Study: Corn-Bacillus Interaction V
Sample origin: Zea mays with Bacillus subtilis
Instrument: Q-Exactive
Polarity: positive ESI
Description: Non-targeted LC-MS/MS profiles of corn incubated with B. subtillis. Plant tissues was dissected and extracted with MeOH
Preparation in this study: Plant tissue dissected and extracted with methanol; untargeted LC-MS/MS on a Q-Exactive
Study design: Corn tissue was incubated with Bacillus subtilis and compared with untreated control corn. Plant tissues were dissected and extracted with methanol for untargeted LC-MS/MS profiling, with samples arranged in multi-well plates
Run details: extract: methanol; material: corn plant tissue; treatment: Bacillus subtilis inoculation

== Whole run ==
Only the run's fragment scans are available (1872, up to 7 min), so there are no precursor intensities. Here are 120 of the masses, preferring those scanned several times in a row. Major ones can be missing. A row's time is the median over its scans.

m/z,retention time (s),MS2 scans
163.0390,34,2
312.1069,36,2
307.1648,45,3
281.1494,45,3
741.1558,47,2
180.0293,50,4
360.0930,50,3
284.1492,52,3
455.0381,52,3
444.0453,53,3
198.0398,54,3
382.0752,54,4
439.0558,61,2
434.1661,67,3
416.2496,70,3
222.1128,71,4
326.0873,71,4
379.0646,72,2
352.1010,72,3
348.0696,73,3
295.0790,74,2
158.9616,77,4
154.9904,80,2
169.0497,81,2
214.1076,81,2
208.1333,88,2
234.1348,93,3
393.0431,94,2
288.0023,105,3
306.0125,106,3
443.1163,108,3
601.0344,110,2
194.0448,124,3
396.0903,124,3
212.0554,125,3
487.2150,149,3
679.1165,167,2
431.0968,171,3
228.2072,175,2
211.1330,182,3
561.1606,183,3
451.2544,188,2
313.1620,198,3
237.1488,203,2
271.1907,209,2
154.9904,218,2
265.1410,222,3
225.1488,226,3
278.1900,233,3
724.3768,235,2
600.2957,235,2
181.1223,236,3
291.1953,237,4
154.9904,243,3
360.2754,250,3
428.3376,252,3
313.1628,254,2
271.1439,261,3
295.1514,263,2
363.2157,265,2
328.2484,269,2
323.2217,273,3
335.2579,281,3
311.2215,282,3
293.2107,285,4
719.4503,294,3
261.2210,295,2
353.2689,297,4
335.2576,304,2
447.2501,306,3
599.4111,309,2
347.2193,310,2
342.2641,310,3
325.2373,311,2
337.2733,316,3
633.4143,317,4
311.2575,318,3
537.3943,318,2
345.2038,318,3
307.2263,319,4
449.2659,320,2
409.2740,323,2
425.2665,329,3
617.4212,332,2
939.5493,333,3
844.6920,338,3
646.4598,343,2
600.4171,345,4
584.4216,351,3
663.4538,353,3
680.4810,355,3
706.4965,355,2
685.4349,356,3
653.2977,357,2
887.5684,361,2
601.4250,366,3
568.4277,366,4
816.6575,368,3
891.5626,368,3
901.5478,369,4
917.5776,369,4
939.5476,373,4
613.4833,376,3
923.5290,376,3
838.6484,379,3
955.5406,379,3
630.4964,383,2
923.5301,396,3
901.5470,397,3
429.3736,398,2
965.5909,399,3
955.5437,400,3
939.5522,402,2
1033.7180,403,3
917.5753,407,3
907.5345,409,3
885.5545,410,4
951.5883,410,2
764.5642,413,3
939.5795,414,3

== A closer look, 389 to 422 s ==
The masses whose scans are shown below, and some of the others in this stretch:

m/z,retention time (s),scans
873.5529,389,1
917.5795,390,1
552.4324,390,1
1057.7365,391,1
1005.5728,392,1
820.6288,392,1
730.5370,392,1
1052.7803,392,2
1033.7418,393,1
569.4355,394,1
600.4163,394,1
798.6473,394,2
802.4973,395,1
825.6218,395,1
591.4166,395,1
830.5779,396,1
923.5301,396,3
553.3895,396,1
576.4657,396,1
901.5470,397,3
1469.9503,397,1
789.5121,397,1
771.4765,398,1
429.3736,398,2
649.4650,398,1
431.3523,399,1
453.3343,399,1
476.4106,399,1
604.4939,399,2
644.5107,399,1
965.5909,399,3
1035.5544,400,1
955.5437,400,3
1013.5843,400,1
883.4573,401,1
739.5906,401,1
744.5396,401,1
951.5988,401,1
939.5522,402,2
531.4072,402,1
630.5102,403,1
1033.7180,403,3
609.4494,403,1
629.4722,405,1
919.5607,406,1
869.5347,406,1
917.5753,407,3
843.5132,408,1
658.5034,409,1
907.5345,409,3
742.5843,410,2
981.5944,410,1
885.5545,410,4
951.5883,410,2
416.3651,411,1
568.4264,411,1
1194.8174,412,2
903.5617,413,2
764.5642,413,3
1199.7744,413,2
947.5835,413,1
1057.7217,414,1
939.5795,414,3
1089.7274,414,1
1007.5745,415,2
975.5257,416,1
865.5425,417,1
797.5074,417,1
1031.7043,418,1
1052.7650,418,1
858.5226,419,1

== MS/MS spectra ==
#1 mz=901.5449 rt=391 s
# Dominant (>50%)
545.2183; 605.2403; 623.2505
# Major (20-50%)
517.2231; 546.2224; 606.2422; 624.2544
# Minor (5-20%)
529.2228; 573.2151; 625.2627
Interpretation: Likely formula C55H72N4O7 ([M+H]+, ion C55H73N4O7+). Estimated probability 0.88. Class: Tetrapyrroles and derivatives.
Possible structures for C55H72N4O7 [M+H]+ (probability):
- C=Cc1c(C)c2cc3nc(c4c5[nH]c(cc6nc(cc1[nH]2)C(C=O)=C6CC)c(C)c5C(=O)C4(O)C(=O)OC)C(CCC(=O)OCC=C(C)CCCC(C)CCCC(C)CCCC(C)C)C3C 0.25
- not listed 0.75
Peak formulas, by exact mass:
- 625.2627 = C35H37N4O7+
- 623.2505 = C35H35N4O7+
- 605.2403 = C35H33N4O6+
- 573.2151 = C34H29N4O5+
- 545.2183 = C33H29N4O4+

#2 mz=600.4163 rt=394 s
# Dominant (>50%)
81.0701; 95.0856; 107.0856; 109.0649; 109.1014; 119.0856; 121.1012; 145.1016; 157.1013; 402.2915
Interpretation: By mass alone: 157.1013 C12H13+, 145.1016 C11H13+, 121.1012 C9H13+, 119.0856 C9H11+, 109.1014 C8H13+, 109.0649 C7H9O+, 107.0856 C8H11+, 95.0856 C7H11+, 81.0701 C6H9+.

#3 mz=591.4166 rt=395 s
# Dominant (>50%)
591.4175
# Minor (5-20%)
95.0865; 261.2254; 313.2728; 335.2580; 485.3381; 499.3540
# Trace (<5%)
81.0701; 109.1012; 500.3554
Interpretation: The ion is C40H56NaO2+. Another ion of the same compound would help confirm this.

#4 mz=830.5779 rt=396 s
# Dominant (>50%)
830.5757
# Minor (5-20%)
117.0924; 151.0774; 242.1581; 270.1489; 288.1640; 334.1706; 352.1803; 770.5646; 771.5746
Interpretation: No annotation.

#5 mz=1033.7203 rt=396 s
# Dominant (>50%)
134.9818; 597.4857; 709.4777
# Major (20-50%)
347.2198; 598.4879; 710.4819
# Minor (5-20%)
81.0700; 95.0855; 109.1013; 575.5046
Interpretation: By mass alone: 109.1013 C8H13+, 95.0855 C7H11+, 81.0700 C6H9+.

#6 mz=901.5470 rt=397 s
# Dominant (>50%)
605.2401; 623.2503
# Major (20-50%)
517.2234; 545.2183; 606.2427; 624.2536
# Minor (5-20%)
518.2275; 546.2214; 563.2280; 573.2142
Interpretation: Likely formula C55H72N4O7 ([M+H]+, ion C55H73N4O7+). Estimated probability 0.89. Class: Tetrapyrroles and derivatives.
Possible structures for C55H72N4O7 [M+H]+ (probability):
- C=Cc1c(C)c2cc3nc(c4c5[nH]c(cc6nc(cc1[nH]2)C(C=O)=C6CC)c(C)c5C(=O)C4(O)C(=O)OC)C(CCC(=O)OCC=C(C)CCCC(C)CCCC(C)CCCC(C)C)C3C 0.25
- not listed 0.75
Peak formulas, by exact mass:
- 623.2503 = C35H35N4O7+
- 605.2401 = C35H33N4O6+
- 573.2142 = C34H29N4O5+
- 563.2280 = C33H31N4O5+
- 545.2183 = C33H29N4O4+

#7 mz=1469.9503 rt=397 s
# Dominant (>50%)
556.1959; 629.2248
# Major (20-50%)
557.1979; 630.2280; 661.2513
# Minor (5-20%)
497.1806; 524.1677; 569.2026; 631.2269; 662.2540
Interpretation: Best ion formula, uncertain: C80H140N2NaO16P2+. Another ion of the same compound would help confirm this. Much of the strong signal is not assigned to this ion.

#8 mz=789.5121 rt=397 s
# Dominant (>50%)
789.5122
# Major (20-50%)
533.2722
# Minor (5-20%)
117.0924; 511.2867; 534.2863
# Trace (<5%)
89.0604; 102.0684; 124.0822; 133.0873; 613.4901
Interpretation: By mass alone: 89.0604 C4H9O2+.

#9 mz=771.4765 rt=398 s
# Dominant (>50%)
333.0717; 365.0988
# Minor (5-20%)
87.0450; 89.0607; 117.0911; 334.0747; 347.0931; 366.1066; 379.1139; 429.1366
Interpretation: By mass alone: 87.0450 C4H7O2+.

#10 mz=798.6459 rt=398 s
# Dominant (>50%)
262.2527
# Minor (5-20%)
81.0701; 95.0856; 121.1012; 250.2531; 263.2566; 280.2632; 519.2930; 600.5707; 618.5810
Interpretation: Tentatively the lipid HexCer 40:2;O3 (C46H87NO9, [M+H]+). Estimated probability 0.50.
Peak formulas, by exact mass:
- 618.5810 = C40H76NO3+
- 600.5707 = C40H74NO2+
- 280.2632 = C18H34NO+
- 262.2527 = C18H32N+
- 250.2531 = C17H32N+
- 121.1012 = C9H13+
- 95.0856 = C7H11+
- 81.0701 = C6H9+

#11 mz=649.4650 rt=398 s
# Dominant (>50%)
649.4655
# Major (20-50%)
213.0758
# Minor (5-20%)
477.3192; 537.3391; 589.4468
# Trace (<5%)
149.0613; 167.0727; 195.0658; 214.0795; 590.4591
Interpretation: Likely formula C36H66O8 ([M+Na]+, ion C36H66NaO8+). Estimated probability 0.87. Class: Carboxylic acids and derivatives. This scan alone may not settle the call.
Peak formulas, by exact mass:
- 649.4655 = C36H66NaO8+ (precursor)
- 537.3391 = C28H50NaO8+
- 477.3192 = C26H46NaO6+
- 213.0758 = C10H13O5+
- 195.0658 = C10H11O4+

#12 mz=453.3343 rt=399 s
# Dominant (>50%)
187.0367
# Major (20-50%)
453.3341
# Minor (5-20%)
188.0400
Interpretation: Likely formula C28H46O3 ([M+Na]+, ion C28H46NaO3+). Another ion of the same compound would help confirm this. Estimated probability 0.71.
Peak formulas, by exact mass:
- 453.3341 = C28H46NaO3+ (precursor)
- 187.0367 = C9H8NaO3+

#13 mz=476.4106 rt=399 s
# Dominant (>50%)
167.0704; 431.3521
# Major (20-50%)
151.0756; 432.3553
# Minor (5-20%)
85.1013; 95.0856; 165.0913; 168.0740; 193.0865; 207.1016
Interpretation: Best ion formula, uncertain: C30H54NO3+. The call may need more than this one scan. Estimated probability 0.74.
Peak formulas, by exact mass:
- 431.3521 = C28H47O3+
- 207.1016 = C12H15O3+
- 193.0865 = C11H13O3+
- 167.0704 = C9H11O3+
- 165.0913 = C10H13O2+
- 151.0756 = C9H11O2+
- 95.0856 = C7H11+
- 85.1013 = C6H13+

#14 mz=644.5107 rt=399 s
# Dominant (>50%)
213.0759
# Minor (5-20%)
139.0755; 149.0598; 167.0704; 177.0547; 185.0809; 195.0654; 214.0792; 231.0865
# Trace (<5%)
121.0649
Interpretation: Comes out with scan 11, and together they fit one molecule, C36H66O8, as [M+Na]+ there and [M+NH4]+ here. The ion is then C36H70NO8+.
Peak formulas, by exact mass:
- 231.0865 = C10H15O6+
- 213.0759 = C10H13O5+
- 195.0654 = C10H11O4+
- 185.0809 = C9H13O4+
- 177.0547 = C10H9O3+
- 167.0704 = C9H11O3+
- 149.0598 = C9H9O2+
- 139.0755 = C8H11O2+
- 121.0649 = C8H9O+

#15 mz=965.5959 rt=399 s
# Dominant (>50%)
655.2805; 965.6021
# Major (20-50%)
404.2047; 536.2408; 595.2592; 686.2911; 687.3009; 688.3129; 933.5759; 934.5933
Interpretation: Unknown.

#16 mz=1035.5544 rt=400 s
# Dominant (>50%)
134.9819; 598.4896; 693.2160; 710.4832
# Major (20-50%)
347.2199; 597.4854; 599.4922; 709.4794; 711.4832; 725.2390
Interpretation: Unknown.

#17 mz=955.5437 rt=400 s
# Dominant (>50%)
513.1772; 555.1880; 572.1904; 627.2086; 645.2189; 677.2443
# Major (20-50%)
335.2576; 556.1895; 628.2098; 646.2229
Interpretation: Not annotated.

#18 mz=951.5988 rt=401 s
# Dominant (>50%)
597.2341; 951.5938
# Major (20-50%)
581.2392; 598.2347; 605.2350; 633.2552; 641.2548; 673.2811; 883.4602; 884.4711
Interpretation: Unassigned.

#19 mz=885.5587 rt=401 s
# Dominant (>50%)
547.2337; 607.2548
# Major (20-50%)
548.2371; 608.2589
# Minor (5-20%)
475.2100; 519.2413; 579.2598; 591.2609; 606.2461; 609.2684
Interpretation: Best ion formula, uncertain: C55H73N4O6+. This scan alone may not settle the call. Estimated probability 0.72.
Possible structures for C55H72N4O6 [M+H]+ (probability):
- C=CC1=C(C)C2=NC1=CC1=NC(=C(CC)C1=CO)C=c1[nH]c3c(c1C)C(=O)C(C(=O)OC)C=3C1=NC(=C2)C(C)C1CCC(=O)OCC=C(C)CCCC(C)CCCC(C)CCCC(C)C 0.27
- C=CC1=C(C)C2=NC1=CC1=NC(=CC3=NC4=C(C5=NC(=C2)C(C)C5CCC(=O)OCC=C(C)CCCC(C)CCCC(C)CCCC(C)C)C(O)(C(=O)OC)C(=O)C4=C3C)C(CC)=C1C 0.05
- not listed 0.68
Peak formulas, by exact mass:
- 609.2684 = C35H37N4O6+
- 607.2548 = C35H35N4O6+
- 606.2461 = C35H34N4O6+•
- 591.2609 = C35H35N4O5+
- 579.2598 = C34H35N4O5+
- 547.2337 = C33H31N4O4+
- 519.2413 = C32H31N4O3+
- 475.2100 = C29H31O6+

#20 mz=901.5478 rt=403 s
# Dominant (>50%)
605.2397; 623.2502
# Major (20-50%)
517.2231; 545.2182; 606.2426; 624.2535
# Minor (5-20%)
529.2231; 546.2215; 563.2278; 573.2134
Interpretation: Likely formula C55H72N4O7 ([M+H]+, ion C55H73N4O7+). Estimated probability 0.89. Class: Tetrapyrroles and derivatives.
Possible structures for C55H72N4O7 [M+H]+ (probability):
- C=Cc1c(C)c2cc3nc(c4c5[nH]c(cc6nc(cc1[nH]2)C(C=O)=C6CC)c(C)c5C(=O)C4(O)C(=O)OC)C(CCC(=O)OCC=C(C)CCCC(C)CCCC(C)CCCC(C)C)C3C 0.25
- not listed 0.75
Peak formulas, by exact mass:
- 623.2502 = C35H35N4O7+
- 605.2397 = C35H33N4O6+
- 573.2134 = C34H29N4O5+
- 563.2278 = C33H31N4O5+
- 545.2182 = C33H29N4O4+

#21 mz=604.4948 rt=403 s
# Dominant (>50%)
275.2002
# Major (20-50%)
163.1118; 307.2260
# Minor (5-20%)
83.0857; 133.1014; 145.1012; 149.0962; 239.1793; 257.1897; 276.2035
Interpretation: Best ion formula, uncertain: C37H66NO5+. This scan alone may not settle the call. Estimated probability 0.73.
Peak formulas, by exact mass:
- 307.2260 = C19H31O3+
- 275.2002 = C18H27O2+
- 257.1897 = C18H25O+
- 239.1793 = C18H23+
- 163.1118 = C11H15O+
- 149.0962 = C10H13O+
- 145.1012 = C11H13+
- 133.1014 = C10H13+
- 83.0857 = C6H11+

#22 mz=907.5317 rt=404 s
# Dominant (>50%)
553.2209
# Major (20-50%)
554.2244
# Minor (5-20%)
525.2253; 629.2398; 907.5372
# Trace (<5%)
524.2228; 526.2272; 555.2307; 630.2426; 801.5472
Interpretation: Best ion formula, uncertain: C55H72N4NaO6+. Estimated probability 0.51.
Possible structures for C55H72N4O6 [M+Na]+ (probability):
- Pheophytin-b, C=Cc1c(C)c2cc3nc(c4c5[nH]c(cc6nc(cc1[nH]2)C(C=O)=C6CC)c(C)c5C(=O)C4C(=O)OC)C(CCC(=O)OCC=C(C)CCCC(C)CCCC(C)CCCC(C)C)C3C 0.13
- not listed 0.87

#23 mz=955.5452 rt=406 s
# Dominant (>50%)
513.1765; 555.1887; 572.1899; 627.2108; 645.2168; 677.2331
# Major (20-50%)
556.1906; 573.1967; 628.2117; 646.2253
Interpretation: No confident match or formula.

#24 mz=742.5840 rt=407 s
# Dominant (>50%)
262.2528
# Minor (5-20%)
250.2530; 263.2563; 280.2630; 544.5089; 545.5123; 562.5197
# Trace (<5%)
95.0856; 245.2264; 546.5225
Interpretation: [M+H]+ of HexCer 36:2;O3, C42H79NO9. Estimated probability 0.97.
Peak formulas, by exact mass:
- 562.5197 = C36H68NO3+
- 546.5225 = C36H68NO2+
- 544.5089 = C36H66NO2+
- 280.2630 = C18H34NO+
- 262.2528 = C18H32N+
- 250.2530 = C17H32N+
- 245.2264 = C18H29+
- 95.0856 = C7H11+

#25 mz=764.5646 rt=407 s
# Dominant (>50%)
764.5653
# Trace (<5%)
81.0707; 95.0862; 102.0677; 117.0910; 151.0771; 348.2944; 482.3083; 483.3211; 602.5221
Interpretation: Appears at about the same time as scan 24, and together they fit one molecule, C42H79NO9, as [M+H]+ there and [M+Na]+ here. Probably HexCer 36:2;O3, C42H79NO9, as [M+Na]+. This scan alone may not settle the call. Estimated probability 0.80.
Peak formulas, by exact mass:
- 764.5653 = C42H79NNaO9+ (precursor)
- 483.3211 = C26H45NO7+•
- 482.3083 = C24H45NNaO7+
- 117.0910 = C6H13O2+
- 95.0862 = C7H11+
- 81.0707 = C6H9+

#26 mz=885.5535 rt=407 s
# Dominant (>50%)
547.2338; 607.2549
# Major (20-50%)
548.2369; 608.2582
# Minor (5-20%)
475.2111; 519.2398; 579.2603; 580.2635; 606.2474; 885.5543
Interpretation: Likely formula C55H72N4O6 ([M+H]+, ion C55H73N4O6+). Estimated probability 0.89. Class: Tetrapyrroles and derivatives.
Peak formulas, by exact mass:
- 885.5543 = C55H73N4O6+ (precursor)
- 607.2549 = C35H35N4O6+
- 606.2474 = C35H34N4O6+•
- 579.2603 = C34H35N4O5+
- 547.2338 = C33H31N4O4+
- 519.2398 = C32H31N4O3+

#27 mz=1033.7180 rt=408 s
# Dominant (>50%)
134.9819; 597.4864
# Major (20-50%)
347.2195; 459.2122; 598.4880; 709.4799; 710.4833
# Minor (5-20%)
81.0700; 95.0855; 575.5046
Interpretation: By mass alone: 95.0855 C7H11+, 81.0700 C6H9+.

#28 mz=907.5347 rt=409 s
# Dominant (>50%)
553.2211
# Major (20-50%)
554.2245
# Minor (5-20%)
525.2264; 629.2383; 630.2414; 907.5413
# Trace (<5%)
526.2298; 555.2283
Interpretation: Appears at about the same time as scan 26, and the two masses fit one molecule, C55H72N4O6, as [M+H]+ there and [M+Na]+ here. That would make the ion C55H72N4NaO6+.
Possible structures for C55H72N4O6 [M+Na]+ (probability):
- Pheophytin-b, C=Cc1c(C)c2cc3nc(c4c5[nH]c(cc6nc(cc1[nH]2)C(C=O)=C6CC)c(C)c5C(=O)C4C(=O)OC)C(CCC(=O)OCC=C(C)CCCC(C)CCCC(C)CCCC(C)C)C3C 0.13
- not listed 0.87

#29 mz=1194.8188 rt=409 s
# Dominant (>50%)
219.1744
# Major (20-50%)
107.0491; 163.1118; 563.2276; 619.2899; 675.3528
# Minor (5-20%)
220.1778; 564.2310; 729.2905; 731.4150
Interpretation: Likely Antioxidant 1010, CC(C)(C)c1cc(CCC(=O)OCC(COC(=O)CCc2cc(C(C)(C)C)c(O)c(C(C)(C)C)c2)(COC(=O)CCc2cc(C(C)(C)C)c(O)c(C(C)(C)C)c2)COC(=O)CCc2cc(C(C)(C)C)c(O)c(C(C)(C)C)c2)cc(C(C)(C)C)c1O (C73H108O12, [M+NH4]+). Estimated probability 0.84.
Possible structures for C73H108O12 [M+NH4]+ (probability):
- Antioxidant 1010, CC(C)(C)c1cc(CCC(=O)OCC(COC(=O)CCc2cc(C(C)(C)C)c(O)c(C(C)(C)C)c2)(COC(=O)CCc2cc(C(C)(C)C)c(O)c(C(C)(C)C)c2)COC(=O)CCc2cc(C(C)(C)C)c(O)c(C(C)(C)C)c2)cc(C(C)(C)C)c1O 0.84
- not listed 0.16
Peak formulas, by exact mass:
- 731.4150 = C44H59O9+
- 729.2905 = C41H45O12+
- 675.3528 = C40H51O9+
- 219.1744 = C15H23O+ (piece *Cc1cc(C(C)(C)C)c(O)c(C(C)(C)C)c1)
- 163.1118 = C11H15O+
- 107.0491 = C7H7O+ hydroxybenzyl

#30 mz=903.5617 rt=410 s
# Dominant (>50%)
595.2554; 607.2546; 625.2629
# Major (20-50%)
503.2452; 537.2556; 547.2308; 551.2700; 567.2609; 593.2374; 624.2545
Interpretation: Best ion formula, uncertain: C55H75N4O7+. Estimated probability 0.58.
Peak formulas, by exact mass:
- 625.2629 = C35H37N4O7+
- 624.2545 = C35H36N4O7+•
- 607.2546 = C35H35N4O6+
- 595.2554 = C34H35N4O6+
- 593.2374 = C34H33N4O6+
- 567.2609 = C33H35N4O5+
- 551.2700 = C35H37NO5+•
- 547.2308 = C30H33N3O7+•

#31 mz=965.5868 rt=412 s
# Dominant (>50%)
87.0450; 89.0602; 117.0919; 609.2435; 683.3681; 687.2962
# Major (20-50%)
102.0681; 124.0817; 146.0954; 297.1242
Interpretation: By mass alone: 117.0919 C6H13O2+, 89.0602 C4H9O2+. Possible markers: 89.0602 (polyethylene glycol unit).

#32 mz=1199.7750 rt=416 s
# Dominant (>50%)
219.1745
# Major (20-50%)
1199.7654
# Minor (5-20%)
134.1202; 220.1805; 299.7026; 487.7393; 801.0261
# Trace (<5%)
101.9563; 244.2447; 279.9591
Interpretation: Elutes with scan 29, and together they fit one molecule, C73H108O12, as [M+NH4]+ there and [M+Na]+ here. [M+Na]+ of C73H108O12; best candidate, uncertain: Antioxidant 1010, CC(C)(C)c1cc(CCC(=O)OCC(COC(=O)CCc2cc(C(C)(C)C)c(O)c(C(C)(C)C)c2)(COC(=O)CCc2cc(C(C)(C)C)c(O)c(C(C)(C)C)c2)COC(=O)CCc2cc(C(C)(C)C)c(O)c(C(C)(C)C)c2)cc(C(C)(C)C)c1O. Estimated probability 0.61. Class: Carboxylic acids and derivatives.
Possible structures for C73H108O12 [M+Na]+ (probability):
- Antioxidant 1010, CC(C)(C)c1cc(CCC(=O)OCC(COC(=O)CCc2cc(C(C)(C)C)c(O)c(C(C)(C)C)c2)(COC(=O)CCc2cc(C(C)(C)C)c(O)c(C(C)(C)C)c2)COC(=O)CCc2cc(C(C)(C)C)c(O)c(C(C)(C)C)c2)cc(C(C)(C)C)c1O 0.61
- not listed 0.39
Peak formulas, by exact mass:
- 1199.7654 = C73H108NaO12+ (precursor)
- 219.1745 = C15H23O+

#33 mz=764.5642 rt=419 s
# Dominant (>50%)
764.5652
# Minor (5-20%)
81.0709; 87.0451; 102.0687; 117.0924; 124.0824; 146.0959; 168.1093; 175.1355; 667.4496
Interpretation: This mass peaks at the same time as that of scan 24, and together they fit one molecule, C42H79NO9, as [M+H]+ there and [M+Na]+ here. So this ion is probably C42H79NNaO9+.

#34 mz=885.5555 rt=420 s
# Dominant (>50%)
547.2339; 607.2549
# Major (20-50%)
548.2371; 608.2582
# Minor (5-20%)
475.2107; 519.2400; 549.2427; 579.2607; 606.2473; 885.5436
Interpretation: Likely formula C55H72N4O6 ([M+H]+, ion C55H73N4O6+). Estimated probability 0.88. Class: Tetrapyrroles and derivatives.
Peak formulas, by exact mass:
- 885.5436 = C55H73N4O6+ (precursor)
- 607.2549 = C35H35N4O6+
- 606.2473 = C35H34N4O6+•
- 579.2607 = C34H35N4O5+
- 547.2339 = C33H31N4O4+
- 519.2400 = C32H31N4O3+

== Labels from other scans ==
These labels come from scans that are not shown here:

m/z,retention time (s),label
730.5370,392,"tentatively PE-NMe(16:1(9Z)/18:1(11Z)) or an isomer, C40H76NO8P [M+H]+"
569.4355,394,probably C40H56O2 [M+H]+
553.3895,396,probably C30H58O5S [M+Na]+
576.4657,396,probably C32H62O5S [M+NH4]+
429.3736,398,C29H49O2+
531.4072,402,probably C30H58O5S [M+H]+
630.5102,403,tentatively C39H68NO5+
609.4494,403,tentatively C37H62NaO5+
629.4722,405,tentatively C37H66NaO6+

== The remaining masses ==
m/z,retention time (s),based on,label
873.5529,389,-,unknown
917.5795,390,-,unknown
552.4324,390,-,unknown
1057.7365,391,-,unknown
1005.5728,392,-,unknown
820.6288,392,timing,probably [M+Na]+ of the molecule that gives 798.6473 (tentatively HexCer 40:2;O3)
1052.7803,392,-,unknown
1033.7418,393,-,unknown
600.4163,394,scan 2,unknown
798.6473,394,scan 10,"tentatively HexCer 40:2;O3, C46H87NO9 [M+H]+"
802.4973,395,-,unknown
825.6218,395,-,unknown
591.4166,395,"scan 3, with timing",probably [M+Na]+ of the molecule that gives 569.4355 (C40H56O2)
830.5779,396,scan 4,unknown
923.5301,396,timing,probably [M+Na]+ of the molecule that gives 901.5470 (C55H72N4O7)
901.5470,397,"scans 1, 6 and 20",probably C55H72N4O7 [M+H]+
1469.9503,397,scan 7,tentatively C80H140N2NaO16P2+ (the spectrum may be mixed)
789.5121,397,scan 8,unknown
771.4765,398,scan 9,unknown
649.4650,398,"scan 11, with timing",probably [M+Na]+ of the molecule that gives 644.5107 (C36H66O8)
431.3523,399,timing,probably [M+H]+ of the molecule that gives 453.3343 (C28H46O3)
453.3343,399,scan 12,probably C28H46O3 [M+Na]+
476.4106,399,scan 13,tentatively C30H54NO3+
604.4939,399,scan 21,tentatively C37H66NO5+
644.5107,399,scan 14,probably C36H66O8 [M+NH4]+
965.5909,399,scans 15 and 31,unknown
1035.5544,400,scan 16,unknown
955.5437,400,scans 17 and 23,unknown
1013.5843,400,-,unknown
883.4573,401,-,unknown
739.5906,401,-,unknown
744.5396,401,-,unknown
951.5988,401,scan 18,unknown
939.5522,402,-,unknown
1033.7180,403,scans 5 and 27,unknown
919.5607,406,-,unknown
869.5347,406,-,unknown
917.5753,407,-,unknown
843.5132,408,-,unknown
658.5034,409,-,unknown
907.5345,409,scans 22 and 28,tentatively C55H72N4NaO6+
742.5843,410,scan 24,"HexCer 36:2;O3, C42H79NO9 [M+H]+"
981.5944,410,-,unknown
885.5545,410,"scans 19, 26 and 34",probably C55H72N4O6 [M+H]+
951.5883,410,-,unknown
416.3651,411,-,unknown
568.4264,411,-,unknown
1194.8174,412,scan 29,"likely Antioxidant 1010, C73H108O12 [M+NH4]+, usually a lab contaminant"
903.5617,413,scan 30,tentatively C55H75N4O7+
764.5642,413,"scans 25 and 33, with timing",probably [M+Na]+ of the molecule that gives 742.5843 (HexCer 36:2;O3)
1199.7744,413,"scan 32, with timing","probably [M+Na]+ of the molecule that gives 1194.8174 (likely Antioxidant 1010), usually a lab contaminant"
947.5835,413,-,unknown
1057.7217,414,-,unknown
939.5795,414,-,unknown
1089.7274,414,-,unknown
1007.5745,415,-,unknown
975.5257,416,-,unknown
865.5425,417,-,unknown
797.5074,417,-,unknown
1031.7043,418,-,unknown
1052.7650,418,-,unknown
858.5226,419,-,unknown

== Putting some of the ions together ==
- At 394 s, 2 masses probably come from one molecule, C40H56O2: 569.4355 [M+H]+ and 591.4166 [M+Na]+.
- At 394 s, 2 masses probably come from one molecule, tentatively HexCer 40:2;O3 (C46H87NO9): 798.6473 [M+H]+ and 820.6288 [M+Na]+.
- At 397 s, 2 masses probably come from one molecule, C55H72N4O7: 901.5470 [M+H]+ and 923.5301 [M+Na]+.
- At 399 s, 2 masses probably come from one molecule, C28H46O3: 453.3343 [M+Na]+ and 431.3523 [M+H]+.
- At 399 s, 2 masses probably come from one molecule, C36H66O8: 644.5107 [M+NH4]+ and 649.4650 [M+Na]+.
- At 410 s, 2 masses probably come from one molecule, HexCer 36:2;O3 (C42H79NO9): 742.5843 [M+H]+ and 764.5642 [M+Na]+.
- At 412 s, 2 masses probably come from one molecule, likely Antioxidant 1010 (C73H108O12), usually a lab contaminant: 1194.8174 [M+NH4]+ and 1199.7744 [M+Na]+.